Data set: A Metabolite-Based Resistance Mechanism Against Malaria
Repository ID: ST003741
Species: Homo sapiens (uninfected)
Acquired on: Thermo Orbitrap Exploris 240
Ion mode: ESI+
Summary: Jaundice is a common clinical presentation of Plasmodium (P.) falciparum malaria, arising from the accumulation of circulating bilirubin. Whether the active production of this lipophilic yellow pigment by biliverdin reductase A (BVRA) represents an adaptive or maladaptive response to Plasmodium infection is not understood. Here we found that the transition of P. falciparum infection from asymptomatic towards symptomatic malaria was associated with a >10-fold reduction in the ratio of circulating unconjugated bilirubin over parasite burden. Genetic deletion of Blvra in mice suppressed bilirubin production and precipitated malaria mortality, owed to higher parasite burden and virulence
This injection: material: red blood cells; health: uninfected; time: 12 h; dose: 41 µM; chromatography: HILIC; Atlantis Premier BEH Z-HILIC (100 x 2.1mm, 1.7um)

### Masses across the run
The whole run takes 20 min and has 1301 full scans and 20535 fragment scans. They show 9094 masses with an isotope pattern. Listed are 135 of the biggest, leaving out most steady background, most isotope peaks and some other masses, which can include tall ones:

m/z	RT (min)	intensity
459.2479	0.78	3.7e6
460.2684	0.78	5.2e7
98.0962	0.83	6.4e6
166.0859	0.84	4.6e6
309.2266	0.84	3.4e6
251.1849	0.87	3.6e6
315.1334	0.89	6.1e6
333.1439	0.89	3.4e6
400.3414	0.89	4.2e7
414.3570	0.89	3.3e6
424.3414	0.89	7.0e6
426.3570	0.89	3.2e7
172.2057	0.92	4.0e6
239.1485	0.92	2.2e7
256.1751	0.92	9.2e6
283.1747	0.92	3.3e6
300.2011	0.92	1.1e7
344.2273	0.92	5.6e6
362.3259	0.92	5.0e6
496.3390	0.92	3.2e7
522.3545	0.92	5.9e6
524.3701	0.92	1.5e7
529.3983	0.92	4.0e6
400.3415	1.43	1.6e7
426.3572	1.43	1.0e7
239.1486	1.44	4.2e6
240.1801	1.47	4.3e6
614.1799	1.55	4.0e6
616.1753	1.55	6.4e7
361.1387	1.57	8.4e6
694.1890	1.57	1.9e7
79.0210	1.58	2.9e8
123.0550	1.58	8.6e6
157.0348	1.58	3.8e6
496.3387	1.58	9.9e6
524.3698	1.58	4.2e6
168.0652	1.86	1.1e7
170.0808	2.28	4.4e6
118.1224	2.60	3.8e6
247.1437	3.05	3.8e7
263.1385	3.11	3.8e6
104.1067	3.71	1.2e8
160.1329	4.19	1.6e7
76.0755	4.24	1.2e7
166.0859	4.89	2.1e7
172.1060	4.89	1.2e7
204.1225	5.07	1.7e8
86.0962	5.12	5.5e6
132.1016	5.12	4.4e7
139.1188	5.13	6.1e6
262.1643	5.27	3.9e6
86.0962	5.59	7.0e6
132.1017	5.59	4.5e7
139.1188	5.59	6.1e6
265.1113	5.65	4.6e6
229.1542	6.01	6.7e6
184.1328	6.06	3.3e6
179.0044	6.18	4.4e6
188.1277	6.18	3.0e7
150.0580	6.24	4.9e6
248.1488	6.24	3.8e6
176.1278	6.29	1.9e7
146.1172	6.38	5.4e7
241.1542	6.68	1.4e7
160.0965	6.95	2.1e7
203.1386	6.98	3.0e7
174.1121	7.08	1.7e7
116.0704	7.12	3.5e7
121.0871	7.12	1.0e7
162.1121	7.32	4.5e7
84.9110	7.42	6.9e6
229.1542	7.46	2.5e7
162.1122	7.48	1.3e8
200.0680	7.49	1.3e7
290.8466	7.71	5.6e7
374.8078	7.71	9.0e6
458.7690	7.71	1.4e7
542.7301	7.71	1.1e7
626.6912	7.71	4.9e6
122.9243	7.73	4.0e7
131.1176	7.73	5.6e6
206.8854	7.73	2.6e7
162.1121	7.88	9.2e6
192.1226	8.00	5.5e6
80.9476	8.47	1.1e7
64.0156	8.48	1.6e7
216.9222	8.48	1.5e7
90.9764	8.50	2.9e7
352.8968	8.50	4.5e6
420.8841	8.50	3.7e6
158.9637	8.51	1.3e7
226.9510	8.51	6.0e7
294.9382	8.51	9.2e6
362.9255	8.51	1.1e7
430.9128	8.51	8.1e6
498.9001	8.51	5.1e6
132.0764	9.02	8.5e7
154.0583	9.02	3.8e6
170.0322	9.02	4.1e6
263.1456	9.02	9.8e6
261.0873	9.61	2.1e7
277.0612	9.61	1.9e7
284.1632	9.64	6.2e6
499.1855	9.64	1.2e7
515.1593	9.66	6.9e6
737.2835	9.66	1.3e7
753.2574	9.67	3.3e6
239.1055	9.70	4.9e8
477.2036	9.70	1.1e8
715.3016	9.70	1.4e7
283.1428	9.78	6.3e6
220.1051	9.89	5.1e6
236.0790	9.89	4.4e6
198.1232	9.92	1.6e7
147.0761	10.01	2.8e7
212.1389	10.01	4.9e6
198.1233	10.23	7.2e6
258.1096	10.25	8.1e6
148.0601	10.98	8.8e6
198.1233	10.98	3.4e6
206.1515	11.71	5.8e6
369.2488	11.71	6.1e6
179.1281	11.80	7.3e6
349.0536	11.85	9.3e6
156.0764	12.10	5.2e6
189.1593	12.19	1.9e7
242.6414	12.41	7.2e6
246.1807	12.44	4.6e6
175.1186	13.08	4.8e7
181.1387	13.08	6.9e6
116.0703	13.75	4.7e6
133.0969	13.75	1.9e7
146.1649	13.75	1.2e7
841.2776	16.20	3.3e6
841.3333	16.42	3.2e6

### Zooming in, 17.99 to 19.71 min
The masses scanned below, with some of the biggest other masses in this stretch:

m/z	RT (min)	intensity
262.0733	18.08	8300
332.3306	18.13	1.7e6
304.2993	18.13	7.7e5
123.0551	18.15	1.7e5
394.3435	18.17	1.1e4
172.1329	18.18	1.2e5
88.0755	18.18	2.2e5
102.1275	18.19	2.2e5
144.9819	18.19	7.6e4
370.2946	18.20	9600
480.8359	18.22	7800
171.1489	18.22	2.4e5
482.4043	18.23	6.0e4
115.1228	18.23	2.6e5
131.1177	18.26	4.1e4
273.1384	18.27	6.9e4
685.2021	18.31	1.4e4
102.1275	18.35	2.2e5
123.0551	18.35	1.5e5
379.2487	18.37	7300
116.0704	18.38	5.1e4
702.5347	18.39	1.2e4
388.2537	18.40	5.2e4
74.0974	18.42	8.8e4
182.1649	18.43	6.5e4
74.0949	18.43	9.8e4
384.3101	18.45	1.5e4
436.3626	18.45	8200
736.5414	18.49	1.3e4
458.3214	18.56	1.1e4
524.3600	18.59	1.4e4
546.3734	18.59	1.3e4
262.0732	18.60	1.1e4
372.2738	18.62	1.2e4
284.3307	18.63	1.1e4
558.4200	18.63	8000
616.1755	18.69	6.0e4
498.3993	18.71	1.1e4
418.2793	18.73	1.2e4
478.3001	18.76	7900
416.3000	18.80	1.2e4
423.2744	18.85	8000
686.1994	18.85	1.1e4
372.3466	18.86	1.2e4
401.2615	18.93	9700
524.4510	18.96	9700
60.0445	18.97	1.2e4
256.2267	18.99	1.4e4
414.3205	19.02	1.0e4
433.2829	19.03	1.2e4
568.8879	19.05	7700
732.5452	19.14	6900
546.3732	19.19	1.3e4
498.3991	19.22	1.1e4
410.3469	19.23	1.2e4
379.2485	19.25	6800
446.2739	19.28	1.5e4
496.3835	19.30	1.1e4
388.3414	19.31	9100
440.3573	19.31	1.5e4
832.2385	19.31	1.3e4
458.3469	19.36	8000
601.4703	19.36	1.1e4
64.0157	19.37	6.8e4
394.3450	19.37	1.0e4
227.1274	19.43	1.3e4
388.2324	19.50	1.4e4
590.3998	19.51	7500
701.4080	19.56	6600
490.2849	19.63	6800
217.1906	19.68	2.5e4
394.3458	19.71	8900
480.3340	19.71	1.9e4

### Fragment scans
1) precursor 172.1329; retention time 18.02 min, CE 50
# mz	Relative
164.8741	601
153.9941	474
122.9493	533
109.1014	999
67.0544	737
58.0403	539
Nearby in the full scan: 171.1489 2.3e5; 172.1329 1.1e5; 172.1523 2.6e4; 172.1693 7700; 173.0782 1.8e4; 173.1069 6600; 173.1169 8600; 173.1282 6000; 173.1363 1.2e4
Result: Ion formula C9H18NO2+; adduct and structure open. Estimated probability 1.00.
Peak assignments: 109.1014 = C8H13+ | 67.0544 = C5H7+

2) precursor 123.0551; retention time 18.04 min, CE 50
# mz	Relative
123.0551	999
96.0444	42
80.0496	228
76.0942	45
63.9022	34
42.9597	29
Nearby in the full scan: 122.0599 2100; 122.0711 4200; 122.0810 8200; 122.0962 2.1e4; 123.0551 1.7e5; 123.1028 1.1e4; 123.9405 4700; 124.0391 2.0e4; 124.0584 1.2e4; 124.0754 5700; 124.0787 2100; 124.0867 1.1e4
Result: Ion C6H7N2O+, likely [M+H]+ of C6H6N2O; structure open. Estimated probability 0.97.
Peak assignments: 123.0551 = C6H7N2O+ precursor | 96.0444 = C5H6NO+ | 80.0496 = C5H6N+

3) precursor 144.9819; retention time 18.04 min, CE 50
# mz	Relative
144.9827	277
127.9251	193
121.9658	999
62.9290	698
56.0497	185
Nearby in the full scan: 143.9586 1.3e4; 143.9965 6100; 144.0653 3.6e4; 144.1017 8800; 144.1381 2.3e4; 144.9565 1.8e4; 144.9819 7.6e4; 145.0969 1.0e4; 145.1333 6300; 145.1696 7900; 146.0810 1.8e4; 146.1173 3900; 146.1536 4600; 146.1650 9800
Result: Reads as inorganic or metal-containing ion. Estimated probability 0.65.

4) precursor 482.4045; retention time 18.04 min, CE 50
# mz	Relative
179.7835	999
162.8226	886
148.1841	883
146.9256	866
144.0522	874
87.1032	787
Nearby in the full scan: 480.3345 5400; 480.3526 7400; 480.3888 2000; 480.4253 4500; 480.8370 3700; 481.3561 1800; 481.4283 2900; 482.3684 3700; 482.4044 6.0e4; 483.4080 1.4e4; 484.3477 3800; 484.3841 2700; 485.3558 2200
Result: Best ion formula, uncertain: C25H56NO7+. A better scan would help confirm this. Much of the strong signal is not assigned to this ion.

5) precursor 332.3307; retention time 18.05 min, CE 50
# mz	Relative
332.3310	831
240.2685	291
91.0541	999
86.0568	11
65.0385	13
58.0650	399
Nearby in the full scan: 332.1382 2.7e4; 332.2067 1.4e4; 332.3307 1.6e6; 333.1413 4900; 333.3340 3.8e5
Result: Ion formula C23H42N+; adduct and structure open. Estimated probability 1.00.
Peak assignments: 332.3310 = C23H42N+ precursor | 240.2685 = C16H34N+ | 91.0541 = C7H7+ | 58.0650 = C3H8N+

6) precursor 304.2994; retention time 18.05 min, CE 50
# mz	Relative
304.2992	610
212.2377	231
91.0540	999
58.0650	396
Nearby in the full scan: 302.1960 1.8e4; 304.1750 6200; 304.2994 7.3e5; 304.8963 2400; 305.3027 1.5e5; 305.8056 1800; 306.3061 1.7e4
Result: Benzododecinium, CCCCCCCCCCCC[N+](C)(C)Cc1ccccc1 or a close isomer (C21H38N, [M]+). Estimated probability 0.97. Likely class: Benzene and substituted derivatives.
Peak assignments: 304.2992 = C21H38N+ precursor | 212.2377 = C14H30N+ | 91.0540 = C7H7+ | 58.0650 = C3H8N+

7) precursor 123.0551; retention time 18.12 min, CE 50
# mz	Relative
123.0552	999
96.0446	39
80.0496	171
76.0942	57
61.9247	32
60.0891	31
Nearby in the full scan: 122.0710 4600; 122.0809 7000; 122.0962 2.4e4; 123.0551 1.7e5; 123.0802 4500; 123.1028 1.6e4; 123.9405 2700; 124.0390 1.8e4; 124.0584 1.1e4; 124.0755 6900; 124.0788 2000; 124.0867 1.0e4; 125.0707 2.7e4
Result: Ion C6H7N2O+, likely [M+H]+ of C6H6N2O; structure open. Estimated probability 0.97.
Peak assignments: 123.0552 = C6H7N2O+ precursor | 96.0446 = C5H6NO+ | 80.0496 = C5H6N+

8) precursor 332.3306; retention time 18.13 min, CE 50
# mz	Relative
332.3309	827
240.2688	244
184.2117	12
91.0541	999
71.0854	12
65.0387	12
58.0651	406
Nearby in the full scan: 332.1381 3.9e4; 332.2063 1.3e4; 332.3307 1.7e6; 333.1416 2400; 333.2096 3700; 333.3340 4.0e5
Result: Ion formula C23H42N+; adduct and structure open. Estimated probability 1.00.
Peak assignments: 332.3309 = C23H42N+ precursor | 240.2688 = C16H34N+ | 91.0541 = C7H7+ | 58.0651 = C3H8N+

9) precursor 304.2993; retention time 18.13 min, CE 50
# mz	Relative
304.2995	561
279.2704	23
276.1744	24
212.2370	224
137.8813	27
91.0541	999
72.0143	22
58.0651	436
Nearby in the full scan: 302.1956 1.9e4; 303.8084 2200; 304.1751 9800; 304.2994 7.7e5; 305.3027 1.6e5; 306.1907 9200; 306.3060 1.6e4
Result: Ion formula C21H38N+; adduct and structure open. Estimated probability 1.00. Likely class: Benzene and substituted derivatives.
Peak assignments: 304.2995 = C21H38N+ precursor | 212.2370 = C14H30N+ | 91.0541 = C7H7+ | 58.0651 = C3H8N+

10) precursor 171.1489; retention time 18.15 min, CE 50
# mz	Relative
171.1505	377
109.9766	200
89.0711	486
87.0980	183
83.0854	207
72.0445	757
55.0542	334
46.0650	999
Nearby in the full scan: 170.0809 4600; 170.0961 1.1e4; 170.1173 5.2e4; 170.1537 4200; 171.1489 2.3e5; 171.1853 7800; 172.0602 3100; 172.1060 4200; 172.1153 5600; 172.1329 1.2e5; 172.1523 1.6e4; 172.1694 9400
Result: Best structure, with high confidence: 3-Cyclohexyl-1,1-dimethylurea, CN(C)C(=O)NC1CCCCC1 (C9H18N2O, [M+H]+). Estimated probability 0.92. Likely class: Organic carbonic acids and derivatives.
Peak assignments: 171.1505 = C9H19N2O+ precursor | 89.0711 = C3H9N2O+ | 83.0854 = C6H11+ (piece *C1CCCCC1) | 72.0445 = C3H6NO+ | 55.0542 = C4H7+ | 46.0650 = C2H8N+
Structure candidates for C9H18N2O [M+H]+, most likely first: 3-Cyclohexyl-1,1-dimethylurea, CN(C)C(=O)NC1CCCCC1 0.92 | other 0.08

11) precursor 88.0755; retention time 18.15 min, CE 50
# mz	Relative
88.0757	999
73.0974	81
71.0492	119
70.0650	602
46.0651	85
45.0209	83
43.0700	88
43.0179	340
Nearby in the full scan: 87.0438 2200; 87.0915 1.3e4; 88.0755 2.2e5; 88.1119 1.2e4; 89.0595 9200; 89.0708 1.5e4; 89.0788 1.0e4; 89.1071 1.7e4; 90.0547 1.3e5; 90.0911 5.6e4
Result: Ion C4H10NO+, likely [M+H]+ of C4H9NO; structure open. Estimated probability 0.93.
Peak assignments: 88.0757 = C4H10NO+ precursor | 71.0492 = C4H7O+ | 70.0650 = C4H8N+ | 46.0651 = C2H8N+ | 43.0179 = C2H3O+
Structure candidates for C4H9NO [M+H]+, most likely first: 3-aminobutan-2-one, CC(=O)C(C)N 0.23 | 4-iminobutan-2-ol, CC(O)CC=N 0.03 | other 0.74

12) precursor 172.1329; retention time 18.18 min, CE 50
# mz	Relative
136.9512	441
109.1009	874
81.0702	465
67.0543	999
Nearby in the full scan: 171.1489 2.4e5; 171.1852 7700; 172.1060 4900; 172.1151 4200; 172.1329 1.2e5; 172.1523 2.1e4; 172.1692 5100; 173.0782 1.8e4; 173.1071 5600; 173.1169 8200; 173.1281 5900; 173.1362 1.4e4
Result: Ion formula C9H18NO2+; adduct and structure open. Estimated probability 1.00.
Peak assignments: 109.1009 = C8H13+ | 81.0702 = C6H9+ | 67.0543 = C5H7+

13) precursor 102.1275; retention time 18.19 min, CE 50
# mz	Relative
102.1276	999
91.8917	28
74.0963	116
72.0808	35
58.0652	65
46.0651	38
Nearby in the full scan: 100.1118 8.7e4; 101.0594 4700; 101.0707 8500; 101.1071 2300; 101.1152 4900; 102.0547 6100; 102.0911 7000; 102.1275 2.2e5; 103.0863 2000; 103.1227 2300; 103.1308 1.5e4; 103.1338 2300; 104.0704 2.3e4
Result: Ion formula C6H16N+; adduct and structure open. Estimated probability 1.00. Likely class: Organonitrogen compounds.
Peak assignments: 102.1276 = C6H16N+ precursor | 74.0963 = C4H12N+ | 72.0808 = C4H10N+ | 58.0652 = C3H8N+ | 46.0651 = C2H8N+

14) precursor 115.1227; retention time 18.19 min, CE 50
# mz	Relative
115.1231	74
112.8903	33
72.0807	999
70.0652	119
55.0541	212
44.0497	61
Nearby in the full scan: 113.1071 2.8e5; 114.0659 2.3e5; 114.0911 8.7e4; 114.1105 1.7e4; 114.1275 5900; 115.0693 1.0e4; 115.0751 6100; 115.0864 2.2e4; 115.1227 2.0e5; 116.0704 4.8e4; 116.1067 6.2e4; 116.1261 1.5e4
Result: Ion C6H15N2+, likely [M+H]+ of C6H14N2; structure open. Estimated probability 0.74.
Peak assignments: 115.1231 = C6H15N2+ precursor | 72.0807 = C4H10N+ | 70.0652 = C4H8N+ | 55.0541 = C4H7+ | 44.0497 = C2H6N+
Structure candidates for C6H14N2 [M+H]+, most likely first: 2,4,5-trimethylimidazolidine, CC1NC(C)C(C)N1 0.05 | 2-methyl-1,3-diazepane, CC1NCCCCN1 0.04 | N'-ethenylbutane-1,4-diamine, C=CNCCCCN 0.04 | 2-(aziridin-1-yl)-2-methylpropan-1-amine, CC(C)(CN)N1CC1 0.03 | other 0.84

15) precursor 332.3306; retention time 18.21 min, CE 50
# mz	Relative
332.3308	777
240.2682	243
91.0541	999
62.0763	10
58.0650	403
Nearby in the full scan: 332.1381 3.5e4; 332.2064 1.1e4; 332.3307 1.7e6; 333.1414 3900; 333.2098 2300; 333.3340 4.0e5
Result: Benzyl-dimethyl-tetradecylammonium, CCCCCCCCCCCCCC[N+](C)(C)Cc1ccccc1 or a close isomer (C23H42N, [M]+). Estimated probability 0.97. Likely class: Benzene and substituted derivatives.
Peak assignments: 332.3308 = C23H42N+ precursor | 240.2682 = C16H34N+ | 91.0541 = C7H7+ | 58.0650 = C3H8N+

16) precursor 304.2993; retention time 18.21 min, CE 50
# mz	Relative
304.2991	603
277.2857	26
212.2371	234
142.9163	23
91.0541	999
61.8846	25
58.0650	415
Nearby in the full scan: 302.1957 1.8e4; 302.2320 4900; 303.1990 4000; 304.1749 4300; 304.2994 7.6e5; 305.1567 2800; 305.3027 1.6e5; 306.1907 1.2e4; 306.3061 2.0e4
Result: Ion formula C21H38N+; adduct and structure open. Estimated probability 1.00.
Peak assignments: 304.2991 = C21H38N+ precursor | 212.2371 = C14H30N+ | 91.0541 = C7H7+ | 58.0650 = C3H8N+

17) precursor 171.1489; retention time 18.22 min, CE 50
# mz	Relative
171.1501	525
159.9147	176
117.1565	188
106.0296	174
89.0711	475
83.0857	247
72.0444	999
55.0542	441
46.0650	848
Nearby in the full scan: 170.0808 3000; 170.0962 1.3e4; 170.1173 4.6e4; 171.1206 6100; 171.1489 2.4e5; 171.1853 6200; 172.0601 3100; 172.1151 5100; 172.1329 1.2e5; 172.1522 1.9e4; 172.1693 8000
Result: Best structure, with high confidence: 3-Cyclohexyl-1,1-dimethylurea, CN(C)C(=O)NC1CCCCC1 (C9H18N2O, [M+H]+). Estimated probability 0.91.
Peak assignments: 171.1501 = C9H19N2O+ precursor | 89.0711 = C3H9N2O+ | 83.0857 = C6H11+ (piece *C1CCCCC1) | 72.0444 = C3H6NO+ | 55.0542 = C4H7+ | 46.0650 = C2H8N+
Structure candidates for C9H18N2O [M+H]+, most likely first: 3-Cyclohexyl-1,1-dimethylurea, CN(C)C(=O)NC1CCCCC1 0.91 | other 0.09

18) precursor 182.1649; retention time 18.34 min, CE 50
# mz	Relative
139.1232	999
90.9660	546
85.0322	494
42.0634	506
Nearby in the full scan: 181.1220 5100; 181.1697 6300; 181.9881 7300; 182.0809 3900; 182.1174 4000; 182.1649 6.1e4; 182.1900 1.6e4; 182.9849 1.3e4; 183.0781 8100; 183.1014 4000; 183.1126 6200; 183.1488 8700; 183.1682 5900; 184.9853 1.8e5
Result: Ion formula C10H20N3+; adduct and structure open. A better scan would help confirm this. Much of the strong signal is not assigned to this ion.

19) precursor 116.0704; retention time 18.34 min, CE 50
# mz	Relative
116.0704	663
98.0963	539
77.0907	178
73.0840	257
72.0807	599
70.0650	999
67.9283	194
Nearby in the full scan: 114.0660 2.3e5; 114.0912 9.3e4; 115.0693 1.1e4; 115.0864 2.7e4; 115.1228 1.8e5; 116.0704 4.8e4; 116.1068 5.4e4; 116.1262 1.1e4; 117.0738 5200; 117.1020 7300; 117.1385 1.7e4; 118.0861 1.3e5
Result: Ion C5H10NO2+, likely [M+H]+ of C5H9NO2; structure open. A better scan would help confirm this. Estimated probability 0.78. The spectrum may be mixed.
Peak assignments: 116.0704 = C5H10NO2+ precursor | 72.0807 = C4H10N+ | 70.0650 = C4H8N+
Structure candidates for C5H9NO2 [M+H]+, most likely first: Proline, O=C(O)C1CCCN1 0.31 | Allylglycine, C=CCC(N)C(=O)O 0.03 | other 0.66

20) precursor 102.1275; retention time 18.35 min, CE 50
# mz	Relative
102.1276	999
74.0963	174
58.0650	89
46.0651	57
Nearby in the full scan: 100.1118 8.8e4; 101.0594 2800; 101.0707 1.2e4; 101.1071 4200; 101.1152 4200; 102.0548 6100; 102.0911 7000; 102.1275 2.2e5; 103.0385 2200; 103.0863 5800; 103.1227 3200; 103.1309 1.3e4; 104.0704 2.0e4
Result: [M+H]+ of C6H15N, probably Triethylamine, CCN(CC)CC. Estimated probability 0.71. Likely class: Organonitrogen compounds.
Peak assignments: 102.1276 = C6H16N+ precursor | 74.0963 = C4H12N+ | 58.0650 = C3H8N+ | 46.0651 = C2H8N+
Structure candidates for C6H15N [M+H]+, most likely first: Triethylamine, CCN(CC)CC 0.71 | other 0.29

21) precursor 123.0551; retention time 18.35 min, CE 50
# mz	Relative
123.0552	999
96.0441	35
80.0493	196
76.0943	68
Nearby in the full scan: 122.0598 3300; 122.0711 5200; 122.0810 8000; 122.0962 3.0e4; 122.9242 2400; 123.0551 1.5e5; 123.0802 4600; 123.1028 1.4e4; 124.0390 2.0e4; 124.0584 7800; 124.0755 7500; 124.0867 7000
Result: [M+H]+ of C6H6N2O; best candidate, uncertain: Nicotinamide, NC(=O)c1cccnc1. Estimated probability 0.51.
Peak assignments: 123.0552 = C6H7N2O+ precursor | 96.0441 = C5H6NO+ | 80.0493 = C5H6N+
Structure candidates for C6H6N2O [M+H]+, most likely first: Nicotinamide, NC(=O)c1cccnc1 0.51 | Isonicotinamide, NC(=O)c1ccncc1 0.12 | other 0.37

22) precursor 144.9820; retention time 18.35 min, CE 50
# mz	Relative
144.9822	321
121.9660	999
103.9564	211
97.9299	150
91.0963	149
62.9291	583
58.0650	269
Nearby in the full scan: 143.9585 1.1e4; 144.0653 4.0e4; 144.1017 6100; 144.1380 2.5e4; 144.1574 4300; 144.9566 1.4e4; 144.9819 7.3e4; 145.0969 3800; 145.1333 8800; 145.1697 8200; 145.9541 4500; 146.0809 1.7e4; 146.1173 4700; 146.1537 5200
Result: Reads as inorganic or metal-containing ion. A better scan would help confirm this. Estimated probability 0.78.

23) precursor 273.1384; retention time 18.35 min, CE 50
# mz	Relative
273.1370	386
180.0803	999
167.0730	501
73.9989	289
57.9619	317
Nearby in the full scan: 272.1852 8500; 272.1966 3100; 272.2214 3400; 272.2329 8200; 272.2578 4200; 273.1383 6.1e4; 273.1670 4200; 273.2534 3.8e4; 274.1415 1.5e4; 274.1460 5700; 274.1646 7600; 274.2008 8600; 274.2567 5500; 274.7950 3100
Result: Best ion formula, uncertain: C19H17N2+. A better scan would help confirm this. Estimated probability 0.87.
Peak assignments: 273.1370 = C19H17N2+ precursor | 180.0803 = C13H10N+ | 167.0730 = C12H9N+•

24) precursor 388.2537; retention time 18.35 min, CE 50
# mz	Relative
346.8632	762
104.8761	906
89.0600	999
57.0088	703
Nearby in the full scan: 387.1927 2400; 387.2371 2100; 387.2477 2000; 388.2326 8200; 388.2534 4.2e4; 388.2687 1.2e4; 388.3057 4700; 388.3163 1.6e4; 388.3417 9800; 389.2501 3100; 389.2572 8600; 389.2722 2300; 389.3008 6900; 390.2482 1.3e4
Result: Best ion formula, uncertain: C16H38NO9+. A better scan would help confirm this. Much of the strong signal is not assigned to this ion. The spectrum may be mixed.

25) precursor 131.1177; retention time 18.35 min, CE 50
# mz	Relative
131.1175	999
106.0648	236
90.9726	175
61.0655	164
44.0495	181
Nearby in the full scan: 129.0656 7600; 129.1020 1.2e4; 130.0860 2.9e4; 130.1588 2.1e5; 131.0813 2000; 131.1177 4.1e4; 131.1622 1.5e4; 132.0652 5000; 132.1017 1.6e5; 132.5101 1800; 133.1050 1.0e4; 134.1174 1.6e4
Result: Ion formula C6H15N2O+; adduct and structure open.

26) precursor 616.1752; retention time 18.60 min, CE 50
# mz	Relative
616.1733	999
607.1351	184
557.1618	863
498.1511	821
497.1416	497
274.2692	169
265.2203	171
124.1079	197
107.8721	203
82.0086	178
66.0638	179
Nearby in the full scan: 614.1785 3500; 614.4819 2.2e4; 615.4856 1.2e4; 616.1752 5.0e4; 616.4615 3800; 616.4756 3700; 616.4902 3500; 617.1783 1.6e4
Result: Formula candidates: C35H29F3NO4S+, score 0.23.

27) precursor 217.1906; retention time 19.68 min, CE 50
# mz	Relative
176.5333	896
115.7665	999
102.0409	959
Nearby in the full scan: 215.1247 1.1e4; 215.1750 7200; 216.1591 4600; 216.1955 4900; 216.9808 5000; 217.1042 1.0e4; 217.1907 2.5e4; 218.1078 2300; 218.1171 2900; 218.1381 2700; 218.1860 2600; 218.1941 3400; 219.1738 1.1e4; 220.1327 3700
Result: Best ion formula, uncertain: C11H25N2O2+. This ion alone may not settle the call. Much of the strong signal is not assigned to this ion.

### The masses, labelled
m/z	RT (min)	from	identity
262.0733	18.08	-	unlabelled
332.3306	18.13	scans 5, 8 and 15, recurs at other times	Benzyl-dimethyl-tetradecylammonium or an isomer, C23H42N [M]+, usually a lab contaminant (perhaps background, or a peak's tail)
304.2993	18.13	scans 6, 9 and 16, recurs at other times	Benzododecinium or an isomer, C21H38N [M]+, usually a lab contaminant (perhaps background, or a peak's tail)
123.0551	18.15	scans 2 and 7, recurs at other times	probably C6H6N2O [M+H]+ (perhaps background, or a peak's tail)
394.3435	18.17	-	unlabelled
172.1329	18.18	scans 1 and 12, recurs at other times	C9H18NO2+ (perhaps background, or a peak's tail)
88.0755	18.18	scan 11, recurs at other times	probably C4H9NO [M+H]+ (perhaps background, or a peak's tail)
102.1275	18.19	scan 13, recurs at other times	C6H16N+ (perhaps background, or a peak's tail)
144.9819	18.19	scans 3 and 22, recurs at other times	probably an inorganic or metal-containing ion (perhaps background, or a peak's tail)
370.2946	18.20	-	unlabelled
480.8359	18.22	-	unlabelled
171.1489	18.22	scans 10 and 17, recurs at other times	3-Cyclohexyl-1,1-dimethylurea, C9H18N2O [M+H]+ (perhaps background, or a peak's tail)
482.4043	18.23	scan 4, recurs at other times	tentatively C25H56NO7+ (the spectrum may be mixed) (perhaps background, or a peak's tail)
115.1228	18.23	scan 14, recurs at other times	probably C6H14N2 [M+H]+ (perhaps background, or a peak's tail)
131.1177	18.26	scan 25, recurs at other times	probably C6H15N2O+ (perhaps background, or a peak's tail)
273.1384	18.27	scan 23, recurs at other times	tentatively C19H17N2+ (perhaps background, or a peak's tail)
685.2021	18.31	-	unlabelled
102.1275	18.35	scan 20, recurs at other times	likely Triethylamine, C6H15N [M+H]+, usually a lab contaminant (perhaps background, or a peak's tail)
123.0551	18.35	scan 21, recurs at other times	tentatively Nicotinamide, C6H6N2O [M+H]+ (perhaps background, or a peak's tail)
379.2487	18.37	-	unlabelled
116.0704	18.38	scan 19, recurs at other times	probably C5H9NO2 [M+H]+ (the spectrum may be mixed) (perhaps background, or a peak's tail)
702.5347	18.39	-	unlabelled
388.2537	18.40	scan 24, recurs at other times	tentatively C16H38NO9+ (the spectrum may be mixed) (perhaps background, or a peak's tail)
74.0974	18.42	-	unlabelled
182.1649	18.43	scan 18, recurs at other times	probably C10H20N3+ (the spectrum may be mixed) (perhaps background, or a peak's tail)
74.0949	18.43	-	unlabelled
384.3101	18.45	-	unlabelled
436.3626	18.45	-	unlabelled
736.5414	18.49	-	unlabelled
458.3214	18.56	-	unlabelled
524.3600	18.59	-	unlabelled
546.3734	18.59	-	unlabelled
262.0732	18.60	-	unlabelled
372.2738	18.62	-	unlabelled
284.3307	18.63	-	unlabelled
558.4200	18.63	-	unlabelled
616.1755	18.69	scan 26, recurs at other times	unlabelled (perhaps background, or a peak's tail)
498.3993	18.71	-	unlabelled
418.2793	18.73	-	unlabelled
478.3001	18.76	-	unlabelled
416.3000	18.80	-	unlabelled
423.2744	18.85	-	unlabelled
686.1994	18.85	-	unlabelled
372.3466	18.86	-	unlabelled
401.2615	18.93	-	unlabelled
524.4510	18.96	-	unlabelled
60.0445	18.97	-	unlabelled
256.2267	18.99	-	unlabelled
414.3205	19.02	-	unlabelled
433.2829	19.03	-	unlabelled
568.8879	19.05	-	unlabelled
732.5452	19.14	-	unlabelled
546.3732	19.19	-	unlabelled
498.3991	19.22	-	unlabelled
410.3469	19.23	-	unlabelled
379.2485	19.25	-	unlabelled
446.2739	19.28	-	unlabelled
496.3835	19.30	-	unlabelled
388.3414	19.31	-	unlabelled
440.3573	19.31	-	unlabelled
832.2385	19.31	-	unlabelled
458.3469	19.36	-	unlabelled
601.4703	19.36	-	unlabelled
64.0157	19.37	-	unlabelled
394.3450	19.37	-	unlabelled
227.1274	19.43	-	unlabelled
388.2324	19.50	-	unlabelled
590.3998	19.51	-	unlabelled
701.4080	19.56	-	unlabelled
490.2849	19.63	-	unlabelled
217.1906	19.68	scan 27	tentatively C11H25N2O2+ (the spectrum may be mixed)
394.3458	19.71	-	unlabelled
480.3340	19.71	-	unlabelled